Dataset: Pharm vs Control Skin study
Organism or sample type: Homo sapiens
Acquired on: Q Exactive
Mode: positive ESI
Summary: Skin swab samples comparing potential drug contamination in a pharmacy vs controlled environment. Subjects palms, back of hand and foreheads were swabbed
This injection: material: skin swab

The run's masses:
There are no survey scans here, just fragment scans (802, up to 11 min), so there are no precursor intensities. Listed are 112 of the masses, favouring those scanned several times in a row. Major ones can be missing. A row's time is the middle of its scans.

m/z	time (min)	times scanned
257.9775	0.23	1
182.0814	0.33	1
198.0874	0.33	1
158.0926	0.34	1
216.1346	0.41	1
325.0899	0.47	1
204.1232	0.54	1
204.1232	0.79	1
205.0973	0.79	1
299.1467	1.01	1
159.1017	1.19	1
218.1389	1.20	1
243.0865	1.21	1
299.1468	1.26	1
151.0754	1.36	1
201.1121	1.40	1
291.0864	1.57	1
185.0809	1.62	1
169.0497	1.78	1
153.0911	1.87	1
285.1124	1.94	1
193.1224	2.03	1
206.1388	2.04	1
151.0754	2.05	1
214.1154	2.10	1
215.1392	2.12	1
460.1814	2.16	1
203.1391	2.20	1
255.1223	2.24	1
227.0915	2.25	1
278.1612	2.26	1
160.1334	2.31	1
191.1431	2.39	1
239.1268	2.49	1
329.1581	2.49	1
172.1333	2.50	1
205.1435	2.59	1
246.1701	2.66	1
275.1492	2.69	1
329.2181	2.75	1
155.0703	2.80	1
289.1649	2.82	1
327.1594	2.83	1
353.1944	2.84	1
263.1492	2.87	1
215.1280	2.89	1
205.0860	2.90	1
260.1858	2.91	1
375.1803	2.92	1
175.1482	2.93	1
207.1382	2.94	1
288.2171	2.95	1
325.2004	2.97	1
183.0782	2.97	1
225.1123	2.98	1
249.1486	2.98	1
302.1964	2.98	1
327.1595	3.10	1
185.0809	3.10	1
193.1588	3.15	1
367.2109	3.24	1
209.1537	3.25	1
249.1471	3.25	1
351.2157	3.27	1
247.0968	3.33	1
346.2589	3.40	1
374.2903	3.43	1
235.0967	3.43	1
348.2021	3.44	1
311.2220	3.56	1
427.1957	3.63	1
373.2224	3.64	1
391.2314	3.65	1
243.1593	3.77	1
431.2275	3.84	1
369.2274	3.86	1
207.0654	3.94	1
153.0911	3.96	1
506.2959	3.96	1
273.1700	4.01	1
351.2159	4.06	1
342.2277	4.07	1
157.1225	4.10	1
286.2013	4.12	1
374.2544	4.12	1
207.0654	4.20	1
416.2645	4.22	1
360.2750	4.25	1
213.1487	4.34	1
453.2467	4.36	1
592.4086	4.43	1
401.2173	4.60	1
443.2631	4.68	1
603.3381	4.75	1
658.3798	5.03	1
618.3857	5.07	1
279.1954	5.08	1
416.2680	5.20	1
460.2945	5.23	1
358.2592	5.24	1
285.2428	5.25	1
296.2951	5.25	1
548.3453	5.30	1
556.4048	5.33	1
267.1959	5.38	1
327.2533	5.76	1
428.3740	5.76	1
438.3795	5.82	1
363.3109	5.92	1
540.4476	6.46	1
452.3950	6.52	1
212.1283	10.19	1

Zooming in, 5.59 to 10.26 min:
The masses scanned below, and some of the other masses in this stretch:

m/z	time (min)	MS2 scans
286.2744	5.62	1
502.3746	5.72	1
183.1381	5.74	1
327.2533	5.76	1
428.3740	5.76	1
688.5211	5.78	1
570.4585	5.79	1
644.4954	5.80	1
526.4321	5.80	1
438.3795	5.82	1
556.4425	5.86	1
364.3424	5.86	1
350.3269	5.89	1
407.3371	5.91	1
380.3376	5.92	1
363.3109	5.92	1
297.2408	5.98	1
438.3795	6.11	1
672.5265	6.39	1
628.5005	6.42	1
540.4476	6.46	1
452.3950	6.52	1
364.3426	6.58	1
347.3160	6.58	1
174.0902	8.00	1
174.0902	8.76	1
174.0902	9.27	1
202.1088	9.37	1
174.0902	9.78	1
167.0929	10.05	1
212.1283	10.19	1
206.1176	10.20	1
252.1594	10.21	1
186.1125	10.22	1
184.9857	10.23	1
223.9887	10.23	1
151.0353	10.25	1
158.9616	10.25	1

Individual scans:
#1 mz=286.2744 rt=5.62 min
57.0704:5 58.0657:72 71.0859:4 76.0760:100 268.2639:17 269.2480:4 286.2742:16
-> [M+H]+ of C17H35NO2; a weak lead is N-(2-hydroxypropyl)tetradecanamide, CCCCCCCCCCCCCC(=O)NCC(C)O or something close to it. Likely class: Fatty Acyls.
Peak formulas, by exact mass: m/z 57.0704 C4H9+; m/z 58.0657 C3H8N+; m/z 71.0859 C5H11+; m/z 76.0760 C3H10NO+; m/z 268.2639 C17H34NO+; m/z 269.2480 C17H33O2+; m/z 286.2742 precursor

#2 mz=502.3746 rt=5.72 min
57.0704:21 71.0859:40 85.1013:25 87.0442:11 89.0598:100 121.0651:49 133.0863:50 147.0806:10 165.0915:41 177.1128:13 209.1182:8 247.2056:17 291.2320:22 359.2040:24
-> Ion C27H52NO7+, likely [M+NH4]+ of C27H48O7; structure open. Likely class: Benzene and substituted derivatives.
Peak formulas, by exact mass: m/z 57.0704 C4H9+; m/z 71.0859 C5H11+; m/z 85.1013 C6H13+; m/z 87.0442 C4H7O2+; m/z 121.0651 C8H9O+; m/z 147.0806 C10H11O+; m/z 165.0915 C10H13O2+; m/z 209.1182 C12H17O3+; m/z 247.2056 C17H27O+
Candidates for C27H48O7 [M+NH4]+, with the chance of each: CCCCCCC(C)(C)c1ccc(OCCOCCOCCOCCOCCOCCO)cc1 0.21; CCCCCCCCCc1ccc(OCCOCCOCCOCCOCCOCCO)cc1 0.14; not listed 0.65

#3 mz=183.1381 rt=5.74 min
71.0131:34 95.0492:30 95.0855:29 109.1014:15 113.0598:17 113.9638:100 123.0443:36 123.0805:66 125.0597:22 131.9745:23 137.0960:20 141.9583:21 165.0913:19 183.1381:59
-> Ion C11H19O2+, likely [M+H]+ of C11H18O2; structure open.
Peak formulas, by exact mass: m/z 71.0131 C3H3O2+; m/z 95.0492 C6H7O+; m/z 95.0855 C7H11+; m/z 109.1014 C8H13+; m/z 113.0598 C6H9O2+; m/z 123.0805 C8H11O+; m/z 125.0597 C7H9O2+; m/z 137.0960 C9H13O+; m/z 183.1381 precursor

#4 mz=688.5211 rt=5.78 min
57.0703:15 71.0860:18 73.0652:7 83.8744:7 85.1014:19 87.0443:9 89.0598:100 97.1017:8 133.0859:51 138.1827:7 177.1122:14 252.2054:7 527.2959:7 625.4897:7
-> [M+NH4]+ of C34H70O12; a weak lead is CCCCCCCCCCCCOCCOCCOCCOCCOCCOCCOCCOCCOCCOCCOCCO or something close to it. Likely class: Organooxygen compounds.
Peak formulas, by exact mass: m/z 57.0703 C4H9+; m/z 71.0860 C5H11+; m/z 73.0652 C4H9O+; m/z 85.1014 C6H13+; m/z 87.0443 C4H7O2+; m/z 89.0598 C4H9O2+; m/z 97.1017 C7H13+; m/z 133.0859 C6H13O3+; m/z 177.1122 C8H17O4+; m/z 625.4897 C33H69O10+

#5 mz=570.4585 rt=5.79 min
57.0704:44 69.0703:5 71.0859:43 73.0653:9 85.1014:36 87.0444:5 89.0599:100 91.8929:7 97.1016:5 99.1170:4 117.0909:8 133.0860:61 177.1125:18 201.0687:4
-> [M+NH4]+ of C29H60O9; a weak lead is CCCCCCCCCCCCCOCCOCCOCCOCCOCCOCCOCCOCCO or something close to it. Likely class: Organooxygen compounds.
Peak formulas, by exact mass: m/z 57.0704 C4H9+; m/z 69.0703 C5H9+; m/z 71.0859 C5H11+; m/z 73.0653 C4H9O+; m/z 85.1014 C6H13+; m/z 87.0444 C4H7O2+; m/z 89.0599 C4H9O2+; m/z 97.1016 C7H13+; m/z 99.1170 C7H15+; m/z 117.0909 C6H13O2+; m/z 133.0860 C6H13O3+; m/z 177.1125 C8H17O4+

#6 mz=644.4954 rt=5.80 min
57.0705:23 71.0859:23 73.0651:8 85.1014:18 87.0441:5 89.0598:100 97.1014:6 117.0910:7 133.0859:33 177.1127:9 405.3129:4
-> [M+NH4]+ of C32H66O11; a weak lead is CCCCCCCCCCCCOCCOCCOCCOCCOCCOCCOCCOCCOCCOCCO or something close to it. Likely class: Organooxygen compounds.
Peak formulas, by exact mass: m/z 57.0705 C4H9+; m/z 71.0859 C5H11+; m/z 73.0651 C4H9O+; m/z 85.1014 C6H13+; m/z 87.0441 C4H7O2+; m/z 89.0598 C4H9O2+; m/z 97.1014 C7H13+; m/z 117.0910 C6H13O2+; m/z 133.0859 C6H13O3+; m/z 177.1127 C8H17O4+

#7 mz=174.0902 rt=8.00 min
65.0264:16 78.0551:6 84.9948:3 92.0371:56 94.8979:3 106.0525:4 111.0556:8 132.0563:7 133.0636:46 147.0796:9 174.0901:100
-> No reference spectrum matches. Formula: undetermined. Neutral losses: HCN to 147.0796. By mass alone: 132.0563 C7H6N3+.

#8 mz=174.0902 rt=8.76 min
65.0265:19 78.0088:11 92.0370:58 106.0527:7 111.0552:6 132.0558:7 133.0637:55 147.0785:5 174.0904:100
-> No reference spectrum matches. Formula: undetermined. By mass alone: 132.0558 C7H6N3+.

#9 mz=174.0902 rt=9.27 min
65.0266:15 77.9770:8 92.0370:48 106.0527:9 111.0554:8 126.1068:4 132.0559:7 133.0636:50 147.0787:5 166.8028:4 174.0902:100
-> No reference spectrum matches. Formula: undetermined. Neutral losses: HCN to 147.0787. By mass alone: 132.0559 C7H6N3+.

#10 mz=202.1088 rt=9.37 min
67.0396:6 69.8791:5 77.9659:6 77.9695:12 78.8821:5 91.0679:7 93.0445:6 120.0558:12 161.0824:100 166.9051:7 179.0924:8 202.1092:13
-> The ion is C10H12N5+. A better scan would help confirm this.
Peak formulas, by exact mass: m/z 93.0445 C5H5N2+; m/z 120.0558 C6H6N3+; m/z 161.0824 C8H9N4+; m/z 202.1092 precursor

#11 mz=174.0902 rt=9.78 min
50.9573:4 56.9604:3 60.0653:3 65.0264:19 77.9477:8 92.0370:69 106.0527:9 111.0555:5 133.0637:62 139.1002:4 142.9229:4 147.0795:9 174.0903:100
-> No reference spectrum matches. Formula: undetermined. Neutral losses: HCN to 147.0795.

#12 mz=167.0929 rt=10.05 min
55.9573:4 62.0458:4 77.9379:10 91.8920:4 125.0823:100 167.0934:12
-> Ion C7H11N4O+, likely [M+H]+ of C7H10N4O; structure open.
Peak formulas, by exact mass: m/z 125.0823 C5H9N4+; m/z 167.0934 precursor
Candidates for C7H10N4O [M+H]+, with the chance of each: CC(=O)Nc1nnc(C)c(C)n1 (in silico) 0.12; CC(=O)Nc1ncc(C)c(N)n1 (in silico) 0.03; not listed 0.85

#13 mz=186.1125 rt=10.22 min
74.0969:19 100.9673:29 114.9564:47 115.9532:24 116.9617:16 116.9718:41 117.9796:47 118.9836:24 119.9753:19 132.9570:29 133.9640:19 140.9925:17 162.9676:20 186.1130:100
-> The ion is C9H16NO3+. A better scan would help confirm this.

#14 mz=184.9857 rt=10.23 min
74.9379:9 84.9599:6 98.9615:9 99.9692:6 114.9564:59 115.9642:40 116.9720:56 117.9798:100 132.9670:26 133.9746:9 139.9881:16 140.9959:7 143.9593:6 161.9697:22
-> Reads as inorganic or metal-containing ion.

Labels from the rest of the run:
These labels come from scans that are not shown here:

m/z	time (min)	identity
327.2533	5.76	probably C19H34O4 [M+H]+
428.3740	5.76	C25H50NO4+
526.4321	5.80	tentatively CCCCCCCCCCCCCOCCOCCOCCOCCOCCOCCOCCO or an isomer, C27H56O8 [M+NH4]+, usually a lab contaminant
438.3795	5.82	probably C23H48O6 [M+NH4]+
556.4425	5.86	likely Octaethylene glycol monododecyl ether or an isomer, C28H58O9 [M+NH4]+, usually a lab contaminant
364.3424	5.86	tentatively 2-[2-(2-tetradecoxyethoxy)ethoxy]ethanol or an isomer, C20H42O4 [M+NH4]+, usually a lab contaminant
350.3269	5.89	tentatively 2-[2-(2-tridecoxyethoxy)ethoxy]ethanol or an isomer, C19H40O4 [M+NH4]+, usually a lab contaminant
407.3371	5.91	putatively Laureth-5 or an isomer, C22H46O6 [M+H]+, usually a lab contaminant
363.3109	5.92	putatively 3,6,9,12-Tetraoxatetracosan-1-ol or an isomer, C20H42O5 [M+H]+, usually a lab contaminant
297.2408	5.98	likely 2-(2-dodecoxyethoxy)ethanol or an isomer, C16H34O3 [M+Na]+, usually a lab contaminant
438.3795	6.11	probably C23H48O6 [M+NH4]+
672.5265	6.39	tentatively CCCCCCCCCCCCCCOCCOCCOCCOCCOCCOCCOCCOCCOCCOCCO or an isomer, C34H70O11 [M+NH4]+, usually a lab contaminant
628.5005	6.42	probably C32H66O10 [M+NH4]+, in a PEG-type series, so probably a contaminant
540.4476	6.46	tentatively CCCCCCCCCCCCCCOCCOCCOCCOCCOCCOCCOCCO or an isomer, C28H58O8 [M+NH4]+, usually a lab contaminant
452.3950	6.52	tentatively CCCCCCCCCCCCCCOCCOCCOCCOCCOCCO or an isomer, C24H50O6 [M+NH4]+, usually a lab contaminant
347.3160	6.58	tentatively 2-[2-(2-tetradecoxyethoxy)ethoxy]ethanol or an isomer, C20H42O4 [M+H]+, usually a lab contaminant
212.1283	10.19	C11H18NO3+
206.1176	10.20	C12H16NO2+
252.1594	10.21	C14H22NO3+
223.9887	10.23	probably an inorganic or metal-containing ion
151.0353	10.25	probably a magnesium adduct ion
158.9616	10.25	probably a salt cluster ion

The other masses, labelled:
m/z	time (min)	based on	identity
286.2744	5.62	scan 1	tentatively N-(2-hydroxypropyl)tetradecanamide or an isomer, C17H35NO2 [M+H]+, usually a lab contaminant
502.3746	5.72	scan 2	probably C27H48O7 [M+NH4]+
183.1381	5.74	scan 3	probably C11H18O2 [M+H]+
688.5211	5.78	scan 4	tentatively CCCCCCCCCCCCOCCOCCOCCOCCOCCOCCOCCOCCOCCOCCOCCO or an isomer, C34H70O12 [M+NH4]+, usually a lab contaminant
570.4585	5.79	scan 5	tentatively CCCCCCCCCCCCCOCCOCCOCCOCCOCCOCCOCCOCCO or an isomer, C29H60O9 [M+NH4]+, usually a lab contaminant
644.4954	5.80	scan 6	tentatively CCCCCCCCCCCCOCCOCCOCCOCCOCCOCCOCCOCCOCCOCCO or an isomer, C32H66O11 [M+NH4]+, usually a lab contaminant
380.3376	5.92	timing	probably [M+NH4]+ of the molecule that gives 363.3109 (putatively 3,6,9,12-Tetraoxatetracosan-1-ol or an isomer), usually a lab contaminant
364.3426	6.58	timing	probably [M+NH4]+ of the molecule that gives 347.3160 (tentatively 2-[2-(2-tetradecoxyethoxy)ethoxy]ethanol or an isomer), usually a lab contaminant
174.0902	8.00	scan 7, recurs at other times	no label (perhaps background, or a peak's tail)
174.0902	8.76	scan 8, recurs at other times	no label (perhaps background, or a peak's tail)
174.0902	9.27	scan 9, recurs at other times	no label (perhaps background, or a peak's tail)
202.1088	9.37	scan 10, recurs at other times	probably C10H12N5+ (perhaps background, or a peak's tail)
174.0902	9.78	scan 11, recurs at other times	no label (perhaps background, or a peak's tail)
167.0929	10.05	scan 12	probably C7H10N4O [M+H]+
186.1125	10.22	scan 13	probably C9H16NO3+
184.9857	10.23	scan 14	probably an inorganic or metal-containing ion

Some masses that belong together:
- At 5.92 min, 2 masses probably come from one molecule, putatively 3,6,9,12-Tetraoxatetracosan-1-ol or an isomer (C20H42O5), usually a lab contaminant: 363.3109 [M+H]+ and 380.3376 [M+NH4]+.
- At 6.58 min, 2 masses probably come from one molecule, tentatively 2-[2-(2-tetradecoxyethoxy)ethoxy]ethanol or an isomer (C20H42O4), usually a lab contaminant: 347.3160 [M+H]+ and 364.3426 [M+NH4]+.